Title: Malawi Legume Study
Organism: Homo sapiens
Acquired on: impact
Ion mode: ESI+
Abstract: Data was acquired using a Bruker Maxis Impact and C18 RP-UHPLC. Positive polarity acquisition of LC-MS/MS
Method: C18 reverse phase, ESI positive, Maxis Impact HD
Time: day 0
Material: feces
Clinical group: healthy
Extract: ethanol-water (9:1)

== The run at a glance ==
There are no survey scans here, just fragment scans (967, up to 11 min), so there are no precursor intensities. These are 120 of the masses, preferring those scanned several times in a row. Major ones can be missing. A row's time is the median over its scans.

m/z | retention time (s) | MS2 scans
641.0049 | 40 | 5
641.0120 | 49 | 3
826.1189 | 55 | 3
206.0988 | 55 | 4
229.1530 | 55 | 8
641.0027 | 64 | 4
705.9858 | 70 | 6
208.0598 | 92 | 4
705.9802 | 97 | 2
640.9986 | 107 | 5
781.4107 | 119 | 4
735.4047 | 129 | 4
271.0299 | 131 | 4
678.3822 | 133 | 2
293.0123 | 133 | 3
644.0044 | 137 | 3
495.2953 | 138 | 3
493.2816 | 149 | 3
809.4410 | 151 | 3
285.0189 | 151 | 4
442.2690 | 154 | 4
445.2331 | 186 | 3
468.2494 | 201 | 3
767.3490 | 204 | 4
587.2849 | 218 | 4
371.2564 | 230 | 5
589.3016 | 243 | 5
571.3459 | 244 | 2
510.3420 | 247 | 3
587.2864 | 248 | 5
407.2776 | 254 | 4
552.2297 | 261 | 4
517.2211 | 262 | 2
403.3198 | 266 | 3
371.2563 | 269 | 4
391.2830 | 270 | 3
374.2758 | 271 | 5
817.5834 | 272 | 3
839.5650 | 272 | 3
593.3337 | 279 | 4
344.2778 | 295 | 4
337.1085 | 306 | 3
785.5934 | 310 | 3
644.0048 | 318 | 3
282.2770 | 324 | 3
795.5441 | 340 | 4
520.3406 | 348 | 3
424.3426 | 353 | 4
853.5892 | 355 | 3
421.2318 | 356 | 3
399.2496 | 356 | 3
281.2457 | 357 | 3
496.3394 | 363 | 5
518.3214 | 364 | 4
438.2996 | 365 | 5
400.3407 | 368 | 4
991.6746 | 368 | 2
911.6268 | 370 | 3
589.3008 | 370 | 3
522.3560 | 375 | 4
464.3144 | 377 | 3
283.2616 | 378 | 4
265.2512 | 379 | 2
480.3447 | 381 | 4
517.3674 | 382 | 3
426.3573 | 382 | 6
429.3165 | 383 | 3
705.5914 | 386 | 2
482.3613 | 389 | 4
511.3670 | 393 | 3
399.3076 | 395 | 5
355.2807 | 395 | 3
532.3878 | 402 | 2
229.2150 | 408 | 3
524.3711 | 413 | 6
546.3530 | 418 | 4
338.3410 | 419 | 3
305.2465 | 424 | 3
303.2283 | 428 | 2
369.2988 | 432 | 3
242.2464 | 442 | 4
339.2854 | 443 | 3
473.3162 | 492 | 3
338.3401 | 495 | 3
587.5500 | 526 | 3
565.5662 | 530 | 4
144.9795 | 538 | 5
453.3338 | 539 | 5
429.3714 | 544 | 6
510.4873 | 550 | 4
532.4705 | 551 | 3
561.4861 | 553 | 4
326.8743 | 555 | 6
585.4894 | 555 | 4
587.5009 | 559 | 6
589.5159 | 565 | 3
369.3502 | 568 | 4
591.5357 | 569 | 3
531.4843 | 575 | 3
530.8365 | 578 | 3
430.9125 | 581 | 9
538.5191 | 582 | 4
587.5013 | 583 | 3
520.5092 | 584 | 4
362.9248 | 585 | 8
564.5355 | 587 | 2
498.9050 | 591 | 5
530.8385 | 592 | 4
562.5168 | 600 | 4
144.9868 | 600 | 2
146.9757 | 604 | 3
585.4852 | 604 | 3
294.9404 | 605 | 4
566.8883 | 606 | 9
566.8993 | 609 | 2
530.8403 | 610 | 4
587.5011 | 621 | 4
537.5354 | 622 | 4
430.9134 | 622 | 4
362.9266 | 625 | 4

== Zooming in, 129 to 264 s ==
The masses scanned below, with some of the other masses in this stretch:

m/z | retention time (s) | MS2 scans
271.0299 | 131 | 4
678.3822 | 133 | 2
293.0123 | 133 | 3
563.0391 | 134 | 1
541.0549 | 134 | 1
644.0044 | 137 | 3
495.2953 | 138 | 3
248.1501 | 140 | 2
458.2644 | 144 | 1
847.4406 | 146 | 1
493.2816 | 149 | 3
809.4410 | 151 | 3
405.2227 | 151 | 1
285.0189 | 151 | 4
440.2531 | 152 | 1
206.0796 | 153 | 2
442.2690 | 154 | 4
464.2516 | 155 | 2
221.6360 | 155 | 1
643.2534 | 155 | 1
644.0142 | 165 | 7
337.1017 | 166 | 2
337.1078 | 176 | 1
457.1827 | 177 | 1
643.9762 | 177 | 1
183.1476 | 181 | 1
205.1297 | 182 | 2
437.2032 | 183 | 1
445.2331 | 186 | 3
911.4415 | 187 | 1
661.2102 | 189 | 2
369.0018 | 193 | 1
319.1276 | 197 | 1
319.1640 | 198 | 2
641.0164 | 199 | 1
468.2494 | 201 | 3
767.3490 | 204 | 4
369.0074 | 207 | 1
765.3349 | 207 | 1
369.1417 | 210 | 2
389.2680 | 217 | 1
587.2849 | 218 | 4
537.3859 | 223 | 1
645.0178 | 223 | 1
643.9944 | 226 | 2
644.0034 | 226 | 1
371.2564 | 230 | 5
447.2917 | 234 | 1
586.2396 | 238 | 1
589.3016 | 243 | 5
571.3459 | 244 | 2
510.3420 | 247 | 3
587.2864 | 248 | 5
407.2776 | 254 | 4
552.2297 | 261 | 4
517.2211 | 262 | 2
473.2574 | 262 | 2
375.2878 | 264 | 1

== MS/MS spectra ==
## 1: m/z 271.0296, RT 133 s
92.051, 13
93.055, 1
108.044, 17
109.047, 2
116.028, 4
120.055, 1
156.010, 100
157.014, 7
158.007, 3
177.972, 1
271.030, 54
[M+H]+ of sulfamethizole (C9H10N4O2S2); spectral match. Cc1nnc(NS(=O)(=O)c2ccc(N)cc2)s1. Class: Benzene and substituted derivatives.
Assigned peaks:
- 108.044 C6H6NO+
- 116.028 C3H6N3S+
- 156.010 C6H6NO2S+ from *S(=O)(=O)c1ccc(N)cc1
- 158.007 C6H8NS2+
- 271.030 C9H11N4O2S2+ precursor

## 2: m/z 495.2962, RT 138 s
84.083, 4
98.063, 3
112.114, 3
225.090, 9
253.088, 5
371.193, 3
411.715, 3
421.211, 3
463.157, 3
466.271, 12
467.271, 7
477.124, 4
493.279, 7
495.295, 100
Likely formula C28H38N4O4 ([M+H]+, ion C28H39N4O4+). This scan alone may not settle the call.
Assigned peaks:
- 225.090 C15H13O2+
- 371.193 C21H27N2O4+
- 421.211 C25H29N2O4+
- 466.271 C27H36N3O4+
- 495.295 C28H39N4O4+ precursor

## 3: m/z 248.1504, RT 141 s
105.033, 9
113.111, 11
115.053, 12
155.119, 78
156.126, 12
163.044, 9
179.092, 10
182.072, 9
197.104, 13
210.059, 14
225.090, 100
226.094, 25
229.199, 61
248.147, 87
Best ion formula, uncertain: C11H22NO5+. This scan alone may not settle the call. Much of the strong signal is not assigned to this ion.

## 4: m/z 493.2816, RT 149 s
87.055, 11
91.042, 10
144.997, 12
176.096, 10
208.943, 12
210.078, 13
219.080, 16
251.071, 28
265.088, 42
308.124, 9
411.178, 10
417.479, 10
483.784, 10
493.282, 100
Tentatively O=C1C2c3cc(ccc3OC2c2ccc(O)cc2)C2CC(O)=NCCCN1CCCCNCCCN2 or a related isomer (C28H36N4O4, [M+H]+). This scan alone may not settle the call.
Structure candidates for C28H36N4O4 [M+H]+, most likely first:
- O=C1C2c3cc(ccc3OC2c2ccc(O)cc2)C2CC(O)=NCCCN1CCCCNCCCN2 (0.34)
- O=C1CC2NCCCNCCCCN(CCCN1)C(=O)C1c3c(cccc32)OC1c1ccc(O)cc1 (0.10)
- O=C1CC2NCCCNCCCCN(CCCN1)C(=O)C=Cc1ccc(O)c(c1)Oc1ccc2cc1 (0.05)
- not listed (0.51)
Assigned peaks:
- 87.055 C3H7N2O+
- 219.080 C16H11O+
- 251.071 C16H11O3+
- 308.124 C19H18NO3+
- 493.282 C28H37N4O4+ precursor

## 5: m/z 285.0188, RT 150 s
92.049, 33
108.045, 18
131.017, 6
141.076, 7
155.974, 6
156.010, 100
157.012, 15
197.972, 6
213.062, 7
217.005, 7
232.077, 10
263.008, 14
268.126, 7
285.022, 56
[M+H]+ of C10H9ClN4O2S; best candidate, uncertain: Sulfaclozine, Nc1ccc(S(=O)(=O)Nc2cncc(Cl)n2)cc1. Class: Benzene and substituted derivatives. This scan alone may not settle the call.
Structure candidates for C10H9ClN4O2S [M+H]+, most likely first:
- Sulfaclozine, Nc1ccc(S(=O)(=O)Nc2cncc(Cl)n2)cc1 (0.52)
- Sulfachloropyridazine, Nc1ccc(S(=O)(=O)Nc2ccc(Cl)nn2)cc1 (0.32)
- sulfachlorpyrazine, Nc1ccc(S(=O)(=O)Nc2cnc(Cl)cn2)cc1 (0.03)
- not listed (0.13)
Assigned peaks:
- 92.049 C6H6N+
- 108.045 C6H6NO+
- 131.017 C5H7O2S+
- 156.010 C6H6NO2S+
- 285.022 C10H10ClN4O2S+ precursor

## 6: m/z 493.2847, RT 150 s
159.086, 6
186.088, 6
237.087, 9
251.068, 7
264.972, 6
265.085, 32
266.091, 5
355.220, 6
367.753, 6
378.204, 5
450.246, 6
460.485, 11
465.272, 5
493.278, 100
Likely formula C28H36N4O4 ([M+H]+, ion C28H37N4O4+). This scan alone may not settle the call.
Structure candidates for C28H36N4O4 [M+H]+, most likely first:
- O=C1C2c3cc(ccc3OC2c2ccc(O)cc2)C2CC(O)=NCCCN1CCCCNCCCN2 (0.27)
- O=C1CC2NCCCCNCCCN(CCCN1)C(=O)C1c3cc2ccc3OC1c1ccc(O)cc1 (0.06)
- O=C1CC2NCCCNCCCCN(CCCN1)C(=O)C=Cc1ccc(O)c(c1)Oc1ccc2cc1 (0.06)
- O=C1CC2NCCCNCCCCN(CCCN1)C(=O)C1c3c(cccc32)OC1c1ccc(O)cc1 (0.05)
- not listed (0.56)
Assigned peaks:
- 159.086 C5H11N4O2+
- 237.087 C11H13N2O4+
- 251.068 C16H11O3+
- 265.085 C17H13O3+
- 355.220 C25H27N2+
- 378.204 C24H28NO3+
- 493.278 C28H37N4O4+ precursor

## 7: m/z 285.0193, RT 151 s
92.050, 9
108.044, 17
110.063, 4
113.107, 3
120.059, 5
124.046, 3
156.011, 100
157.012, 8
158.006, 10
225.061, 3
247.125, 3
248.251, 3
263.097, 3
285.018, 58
[M+H]+ of C10H9ClN4O2S; best candidate, uncertain: Sulfachloropyridazine, Nc1ccc(S(=O)(=O)Nc2ccc(Cl)nn2)cc1. Class: Benzene and substituted derivatives. This scan alone may not settle the call.
Structure candidates for C10H9ClN4O2S [M+H]+, most likely first:
- Sulfachloropyridazine, Nc1ccc(S(=O)(=O)Nc2ccc(Cl)nn2)cc1 (0.52)
- Sulfaclozine, Nc1ccc(S(=O)(=O)Nc2cncc(Cl)n2)cc1 (0.34)
- sulfachlorpyrazine, Nc1ccc(S(=O)(=O)Nc2cnc(Cl)cn2)cc1 (0.03)
- not listed (0.11)
Assigned peaks:
- 92.050 C6H6N+
- 108.044 C6H6NO+
- 156.011 C6H6NO2S+
- 285.018 C10H10ClN4O2S+ precursor

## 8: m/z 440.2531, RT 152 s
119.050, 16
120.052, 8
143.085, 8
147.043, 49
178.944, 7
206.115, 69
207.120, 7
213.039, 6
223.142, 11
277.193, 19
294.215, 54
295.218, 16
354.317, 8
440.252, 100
Likely formula C25H33N3O4 ([M+H]+, ion C25H34N3O4+). Class: Cinnamic acids and derivatives.
Structure candidates for C25H33N3O4 [M+H]+, most likely first:
- NCCCCN(CCCNC(=O)CCc1ccc(O)cc1)C(=O)C=Cc1ccc(O)cc1 (in silico) (0.13)
- O=C(C=Cc1ccc(O)cc1)NCCCCNCCCNC(=O)CCc1ccc(O)cc1 (in silico) (0.09)
- not listed (0.78)
Assigned peaks:
- 119.050 C8H7O+
- 143.085 C11H11+
- 147.043 C9H7O2+
- 223.142 C12H19N2O2+
- 294.215 C16H28N3O2+
- 440.252 C25H34N3O4+ precursor

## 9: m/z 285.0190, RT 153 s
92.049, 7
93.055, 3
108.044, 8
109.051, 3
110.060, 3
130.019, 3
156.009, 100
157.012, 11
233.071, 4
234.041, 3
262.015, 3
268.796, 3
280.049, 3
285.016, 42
Likely Sulfachloropyridazine, Nc1ccc(S(=O)(=O)Nc2ccc(Cl)nn2)cc1 (C10H9ClN4O2S, [M+H]+). Class: Benzene and substituted derivatives.
Structure candidates for C10H9ClN4O2S [M+H]+, most likely first:
- Sulfachloropyridazine, Nc1ccc(S(=O)(=O)Nc2ccc(Cl)nn2)cc1 (0.88)
- Sulfaclozine, Nc1ccc(S(=O)(=O)Nc2cncc(Cl)n2)cc1 (0.04)
- not listed (0.08)
Assigned peaks:
- 92.049 C6H6N+ from *c1ccc(N)cc1
- 108.044 C6H6NO+

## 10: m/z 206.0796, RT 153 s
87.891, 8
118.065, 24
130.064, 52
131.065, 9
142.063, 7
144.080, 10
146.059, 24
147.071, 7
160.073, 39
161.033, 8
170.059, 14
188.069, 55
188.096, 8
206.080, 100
Tentative: Indolelactic acid (C11H11NO3, [M+H]+), O=C(O)C(O)Cc1c[nH]c2ccccc12, or a close isomer. Belongs to Indoles and derivatives.
Assigned peaks:
- 118.065 C8H8N+
- 130.064 C9H8N+
- 144.080 C10H10N+
- 146.059 C9H8NO+
- 160.073 C10H10NO+
- 170.059 C11H8NO+
- 188.069 C11H10NO2+
- 206.080 C11H12NO3+ precursor

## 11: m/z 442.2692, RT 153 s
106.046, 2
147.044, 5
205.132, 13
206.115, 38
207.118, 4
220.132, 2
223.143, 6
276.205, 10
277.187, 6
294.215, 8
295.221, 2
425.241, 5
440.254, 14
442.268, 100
Likely formula C25H35N3O4 ([M+H]+, ion C25H36N3O4+).
Structure candidates for C25H35N3O4 [M+H]+, most likely first:
- NCCCCN(CCCNC(=O)CCc1ccc(O)cc1)C(=O)CCc1ccc(O)cc1 (in silico) (0.11)
- O=C(CCc1ccc(O)cc1)NCCCCNCCCNC(=O)CCc1ccc(O)cc1 (in silico) (0.05)
- not listed (0.84)
Assigned peaks:
- 147.044 C9H7O2+
- 205.132 C12H17N2O+
- 220.132 C13H18NO2+
- 223.143 C12H19N2O2+
- 276.205 C16H26N3O+
- 294.215 C16H28N3O2+
- 425.241 C25H33N2O4+
- 442.268 C25H36N3O4+ precursor

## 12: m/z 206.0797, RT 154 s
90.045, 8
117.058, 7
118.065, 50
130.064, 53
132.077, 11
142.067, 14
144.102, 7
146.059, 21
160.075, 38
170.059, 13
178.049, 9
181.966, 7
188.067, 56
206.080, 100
Likely Indolelactic acid, O=C(O)C(O)Cc1c[nH]c2ccccc12 (C11H11NO3, [M+H]+).
Structure candidates for C11H11NO3 [M+H]+, most likely first:
- Indolelactic acid, O=C(O)C(O)Cc1c[nH]c2ccccc12 (0.86)
- not listed (0.14)
Assigned peaks:
- 118.065 C8H8N+ from *c1c[nH]c2ccccc12
- 130.064 C9H8N+ indolylmethyl (quinolinium)
- 142.067 C10H8N+
- 146.059 C9H8NO+
- 160.075 C10H10NO+
- 170.059 C11H8NO+
- 178.049 C9H8NO3+
- 206.080 C11H12NO3+ precursor

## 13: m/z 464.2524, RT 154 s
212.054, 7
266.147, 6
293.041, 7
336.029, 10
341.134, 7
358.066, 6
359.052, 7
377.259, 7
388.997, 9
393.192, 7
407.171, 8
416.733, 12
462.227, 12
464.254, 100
Comes out with scan 11, and together they fit one molecule, C25H35N3O4, as [M+H]+ there and [M+Na]+ here. The ion is then C25H35N3NaO4+.

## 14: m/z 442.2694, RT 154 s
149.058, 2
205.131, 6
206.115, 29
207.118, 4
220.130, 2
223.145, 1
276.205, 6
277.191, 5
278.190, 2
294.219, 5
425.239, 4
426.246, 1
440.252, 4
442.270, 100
Likely formula C25H35N3O4 ([M+H]+, ion C25H36N3O4+). Class: Phenols.
Structure candidates for C25H35N3O4 [M+H]+, most likely first:
- NCCCCN(CCCNC(=O)CCc1ccc(O)cc1)C(=O)CCc1ccc(O)cc1 (in silico) (0.11)
- O=C(CCc1ccc(O)cc1)NCCCCNCCCNC(=O)CCc1ccc(O)cc1 (in silico) (0.05)
- not listed (0.84)
Assigned peaks:
- 205.131 C12H17N2O+
- 220.130 C8H18N3O4+
- 276.205 C16H26N3O+
- 277.191 C16H25N2O2+
- 278.190 C20H24N+
- 425.239 C25H33N2O4+
- 442.270 C25H36N3O4+ precursor

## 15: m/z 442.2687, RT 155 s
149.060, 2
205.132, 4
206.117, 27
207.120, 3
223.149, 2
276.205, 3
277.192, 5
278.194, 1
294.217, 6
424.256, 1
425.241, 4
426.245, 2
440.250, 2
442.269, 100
Likely formula C25H35N3O4 ([M+H]+, ion C25H36N3O4+). Class: Phenols.
Structure candidates for C25H35N3O4 [M+H]+, most likely first:
- NCCCCN(CCCNC(=O)CCc1ccc(O)cc1)C(=O)CCc1ccc(O)cc1 (in silico) (0.11)
- O=C(CCc1ccc(O)cc1)NCCCCNCCCNC(=O)CCc1ccc(O)cc1 (in silico) (0.05)
- not listed (0.84)
Assigned peaks:
- 149.060 C9H9O2+
- 205.132 C12H17N2O+
- 206.117 C12H16NO2+
- 223.149 C17H19+
- 276.205 C16H26N3O+
- 294.217 C16H28N3O2+
- 424.256 C25H34N3O3+
- 425.241 C25H33N2O4+
- 442.269 C25H36N3O4+ precursor

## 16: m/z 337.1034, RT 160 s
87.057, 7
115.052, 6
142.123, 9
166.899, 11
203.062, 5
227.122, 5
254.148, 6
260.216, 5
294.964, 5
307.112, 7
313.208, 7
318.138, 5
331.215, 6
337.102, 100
Composition C18H18NaO5+; not identified further. Another ion of the same compound would help confirm this.

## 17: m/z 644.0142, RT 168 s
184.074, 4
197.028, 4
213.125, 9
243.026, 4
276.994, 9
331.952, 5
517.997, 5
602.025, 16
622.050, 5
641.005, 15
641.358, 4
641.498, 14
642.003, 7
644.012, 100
No annotation.

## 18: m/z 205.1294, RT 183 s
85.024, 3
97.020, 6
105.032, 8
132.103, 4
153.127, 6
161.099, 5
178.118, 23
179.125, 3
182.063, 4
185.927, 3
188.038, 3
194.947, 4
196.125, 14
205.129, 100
Composition C10H18N2NaO+; not identified further. This scan alone may not settle the call.

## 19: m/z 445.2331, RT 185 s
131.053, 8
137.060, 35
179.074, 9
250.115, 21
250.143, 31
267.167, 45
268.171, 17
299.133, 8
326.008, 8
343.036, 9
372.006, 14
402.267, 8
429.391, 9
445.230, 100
Likely formula C24H32N2O6 ([M+H]+, ion C24H33N2O6+). This scan alone may not settle the call.
Structure candidates for C24H32N2O6 [M+H]+, most likely first:
- JBIR-94, COc1cc(CCC(=O)NCCCCNC(=O)CCc2ccc(O)c(OC)c2)ccc1O (0.48)
- not listed (0.52)
Assigned peaks:
- 137.060 C8H9O2+
- 250.143 C14H20NO3+
- 445.230 C24H33N2O6+ precursor

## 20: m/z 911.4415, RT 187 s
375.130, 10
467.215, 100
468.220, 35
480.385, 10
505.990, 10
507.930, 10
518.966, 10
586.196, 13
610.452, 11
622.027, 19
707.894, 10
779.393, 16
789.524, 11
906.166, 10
Appears at about the same time as scan 19, and the two masses fit one molecule, C24H32N2O6, as [M+H]+ there and [2M+Na]+ here. That would make the ion C48H64N4NaO12+.

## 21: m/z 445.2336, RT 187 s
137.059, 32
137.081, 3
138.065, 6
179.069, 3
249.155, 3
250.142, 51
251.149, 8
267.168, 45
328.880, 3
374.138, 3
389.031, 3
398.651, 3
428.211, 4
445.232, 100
[M+H]+ of C24H32N2O6; best candidate, uncertain: JBIR-94, COc1cc(CCC(=O)NCCCCNC(=O)CCc2ccc(O)c(OC)c2)ccc1O. Class: Phenols.
Structure candidates for C24H32N2O6 [M+H]+, most likely first:
- JBIR-94, COc1cc(CCC(=O)NCCCCNC(=O)CCc2ccc(O)c(OC)c2)ccc1O (0.51)
- not listed (0.49)
Assigned peaks:
- 137.059 C8H9O2+
- 137.081 C5H13O4+
- 179.069 C10H11O3+
- 250.142 C14H20NO3+
- 251.149 C11H23O6+
- 267.168 C14H23N2O3+
- 428.211 C24H30NO6+
- 445.232 C24H33N2O6+ precursor

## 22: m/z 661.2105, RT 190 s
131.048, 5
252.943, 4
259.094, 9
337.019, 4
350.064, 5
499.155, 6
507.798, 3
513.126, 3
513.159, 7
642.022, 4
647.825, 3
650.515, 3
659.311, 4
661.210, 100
Tentative formulas, best first: C32H37O15+ 0.21. Neutral losses: C6H10O5 to 499.155.

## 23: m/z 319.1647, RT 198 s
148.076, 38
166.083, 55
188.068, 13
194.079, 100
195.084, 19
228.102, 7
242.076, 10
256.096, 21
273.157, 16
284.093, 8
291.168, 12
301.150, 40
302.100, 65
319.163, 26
Likely formula C17H22N2O4 ([M+H]+, ion C17H23N2O4+). This scan alone may not settle the call.
Structure candidates for C17H22N2O4 [M+H]+, most likely first:
- CCc1c(Cc2[nH]c(C(=O)O)c(C)c2CC)[nH]c(C(=O)O)c1C (0.16)
- not listed (0.84)
Assigned peaks:
- 148.076 C9H10NO+
- 188.068 C11H10NO2+
- 194.079 C10H12NO3+
- 228.102 C14H14NO2+
- 256.096 C15H14NO3+
- 273.157 C16H21N2O2+
- 291.168 C16H23N2O3+
- 319.163 C17H23N2O4+ precursor

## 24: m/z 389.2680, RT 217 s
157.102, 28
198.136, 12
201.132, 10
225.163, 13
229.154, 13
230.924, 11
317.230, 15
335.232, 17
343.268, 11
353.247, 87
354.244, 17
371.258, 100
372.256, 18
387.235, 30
Composition C24H37O4+; not identified further.
Structure candidates for C24H36O4 [M+H]+, most likely first:
- 3,12-Diketocholanic acid, CC(CCC(=O)O)C1CCC2C3CCC4CC(=O)CCC4(C)C3CC(=O)C12C (0.07)
- 3beta-Hydroxy-11-oxo-5beta-chol-8-en-24-oic Acid, CC(CCC(=O)O)C1CCC2C3=C(C(=O)CC21C)C1(C)CCC(O)CC1CC3 (0.05)
- not listed (0.88)
Assigned peaks:
- 157.102 C12H13+
- 225.163 C17H21+
- 335.232 C24H31O+
- 353.247 C24H33O2+
- 371.258 C24H35O3+

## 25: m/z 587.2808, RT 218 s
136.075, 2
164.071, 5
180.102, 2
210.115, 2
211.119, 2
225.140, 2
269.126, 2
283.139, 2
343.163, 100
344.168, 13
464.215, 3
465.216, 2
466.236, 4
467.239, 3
Likely formula C33H38N4O6 ([M+H]+, ion C33H39N4O6+). Class: Tetrapyrroles and derivatives.
Structure candidates for C33H38N4O6 [M+H]+, most likely first:
- C=CC1=C(C)C(Cc2[nH]c(C=C3N=C(CC4NC(=O)C(C)=C4C=C)C(C)=C3CCC(=O)O)c(CCC(=O)O)c2C)NC1=O (in silico) (0.13)
- not listed (0.87)
Assigned peaks:
- 164.071 C9H10NO2+

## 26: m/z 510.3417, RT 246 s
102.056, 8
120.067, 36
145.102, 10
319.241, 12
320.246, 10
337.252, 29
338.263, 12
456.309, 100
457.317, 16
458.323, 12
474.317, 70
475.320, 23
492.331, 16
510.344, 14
Likely formula C28H47NO7 ([M+H]+, ion C28H48NO7+). Class: Steroids and steroid derivatives.
Structure candidates for C28H47NO7 [M+H]+, most likely first:
- CC(CCC(=O)NC(CCO)C(=O)O)C1CCC2C3C(O)CC4CC(O)CCC4(C)C3CC(O)C12C (in silico) (0.09)
- COC(=O)C(CO)NC(=O)CCC(C)C1CCC2C3C(O)CC4CC(O)CCC4(C)C3CC(O)C12C (in silico) (0.06)
- Thr-CA, CC(O)C(NC(=O)CCC(C)C1CCC2C3C(O)CC4CC(O)CCC4(C)C3CC(O)C12C)C(=O)O (0.03)
- not listed (0.82)
Assigned peaks:
- 102.056 C4H8NO2+
- 120.067 C4H10NO3+
- 145.102 C11H13+
- 320.246 C16H34NO5+
- 456.309 C28H42NO4+
- 457.317 C25H45O7+
- 474.317 C28H44NO5+
- 492.331 C28H46NO6+
- 510.344 C28H48NO7+ precursor

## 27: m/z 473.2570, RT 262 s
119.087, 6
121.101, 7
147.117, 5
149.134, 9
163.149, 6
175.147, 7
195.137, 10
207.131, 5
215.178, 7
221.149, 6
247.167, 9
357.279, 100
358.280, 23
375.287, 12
Formula C24H40O7S, ion [M+H]+. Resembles Ursodeoxycholic acid 3-sulfate (C(CC(C)C1CCC2C3C(O)CC4CC(OS(=O)(=O)O)CCC4(C)C3CCC12C)C(=O)O) but not peak for peak; possibly an isomer.
Assigned peaks:
- 121.101 C9H13+
- 147.117 C11H15+
- 163.149 C12H19+
- 175.147 C13H19+
- 195.137 C12H19O2+
- 215.178 C16H23+
- 247.167 C16H23O2+
- 357.279 C21H41O2S+

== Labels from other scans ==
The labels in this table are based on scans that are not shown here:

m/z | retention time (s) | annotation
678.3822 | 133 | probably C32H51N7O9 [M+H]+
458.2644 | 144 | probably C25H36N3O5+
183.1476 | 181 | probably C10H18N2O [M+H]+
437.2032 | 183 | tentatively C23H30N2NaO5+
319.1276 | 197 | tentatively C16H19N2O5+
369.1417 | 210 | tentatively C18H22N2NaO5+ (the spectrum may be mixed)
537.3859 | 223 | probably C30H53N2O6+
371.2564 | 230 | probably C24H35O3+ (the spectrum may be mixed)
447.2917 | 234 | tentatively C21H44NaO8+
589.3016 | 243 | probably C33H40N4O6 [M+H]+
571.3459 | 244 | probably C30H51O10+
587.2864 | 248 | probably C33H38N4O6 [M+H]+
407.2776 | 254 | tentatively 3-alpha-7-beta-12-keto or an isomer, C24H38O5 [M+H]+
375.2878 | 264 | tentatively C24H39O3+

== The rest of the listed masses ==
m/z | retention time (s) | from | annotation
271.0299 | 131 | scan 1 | putatively sulfamethizole, C9H10N4O2S2 [M+H]+, often an added standard
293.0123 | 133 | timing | probably [M+Na]+ of the molecule that gives 271.0299 (putatively sulfamethizole), often an added standard
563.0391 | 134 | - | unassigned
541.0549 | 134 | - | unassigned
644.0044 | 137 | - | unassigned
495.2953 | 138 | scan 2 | probably C28H38N4O4 [M+H]+
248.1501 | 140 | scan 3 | tentatively C11H22NO5+ (the spectrum may be mixed)
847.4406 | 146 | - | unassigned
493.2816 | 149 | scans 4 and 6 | tentatively O=C1C2c3cc(ccc3OC2c2ccc(O)cc2)C2CC(O)=NCCCN1CCCCNCCCN2 or an isomer, C28H36N4O4 [M+H]+
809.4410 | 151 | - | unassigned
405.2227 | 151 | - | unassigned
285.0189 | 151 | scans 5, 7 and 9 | likely Sulfachloropyridazine, C10H9ClN4O2S [M+H]+, often an added standard
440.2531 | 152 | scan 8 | probably C25H33N3O4 [M+H]+
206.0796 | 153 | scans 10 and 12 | likely Indolelactic acid, C11H11NO3 [M+H]+
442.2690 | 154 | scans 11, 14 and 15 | probably C25H35N3O4 [M+H]+
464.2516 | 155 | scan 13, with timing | probably [M+Na]+ of the molecule that gives 442.2690 (C25H35N3O4)
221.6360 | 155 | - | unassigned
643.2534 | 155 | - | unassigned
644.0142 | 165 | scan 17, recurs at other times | unassigned (perhaps background, or a peak's tail)
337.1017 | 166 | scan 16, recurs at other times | probably C18H18NaO5+ (perhaps background, or a peak's tail)
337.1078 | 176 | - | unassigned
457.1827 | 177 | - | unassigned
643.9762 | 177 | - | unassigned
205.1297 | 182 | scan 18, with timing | probably [M+Na]+ of the molecule that gives 183.1476 (C10H18N2O)
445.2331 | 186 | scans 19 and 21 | tentatively JBIR-94, C24H32N2O6 [M+H]+
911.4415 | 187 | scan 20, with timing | probably [2M+Na]+ of the molecule that gives 445.2331 (tentatively JBIR-94)
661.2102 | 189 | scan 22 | unassigned
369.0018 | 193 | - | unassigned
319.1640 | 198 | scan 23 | probably C17H22N2O4 [M+H]+
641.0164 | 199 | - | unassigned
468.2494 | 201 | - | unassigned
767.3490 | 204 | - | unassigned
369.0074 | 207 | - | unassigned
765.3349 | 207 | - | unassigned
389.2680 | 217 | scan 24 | C24H37O4+
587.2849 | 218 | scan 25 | probably C33H38N4O6 [M+H]+
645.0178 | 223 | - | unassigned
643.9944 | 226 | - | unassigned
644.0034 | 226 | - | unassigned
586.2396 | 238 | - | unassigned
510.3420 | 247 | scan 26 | probably C28H47NO7 [M+H]+
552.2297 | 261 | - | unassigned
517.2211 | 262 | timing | probably [M+2Na-H]+ of the molecule that gives 473.2574 (tentatively Ursodeoxycholic acid 3-sulfate or an isomer)
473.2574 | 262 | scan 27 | tentatively Ursodeoxycholic acid 3-sulfate or an isomer, C24H40O7S [M+H]+

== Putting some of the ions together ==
- At 131 s, 2 masses probably come from one molecule, putatively sulfamethizole (C9H10N4O2S2), often an added standard: 271.0299 [M+H]+ and 293.0123 [M+Na]+.
- At 154 s, 2 masses probably come from one molecule, C25H35N3O4: 442.2690 [M+H]+ and 464.2516 [M+Na]+.
- At 181 s, 2 masses probably come from one molecule, C10H18N2O: 183.1476 [M+H]+ and 205.1297 [M+Na]+.
- At 186 s, 2 masses probably come from one molecule, tentatively JBIR-94 (C24H32N2O6): 445.2331 [M+H]+ and 911.4415 [2M+Na]+.
- At 262 s, 2 masses probably come from one molecule, tentatively Ursodeoxycholic acid 3-sulfate or an isomer (C24H40O7S): 473.2574 [M+H]+ and 517.2211 [M+2Na-H]+.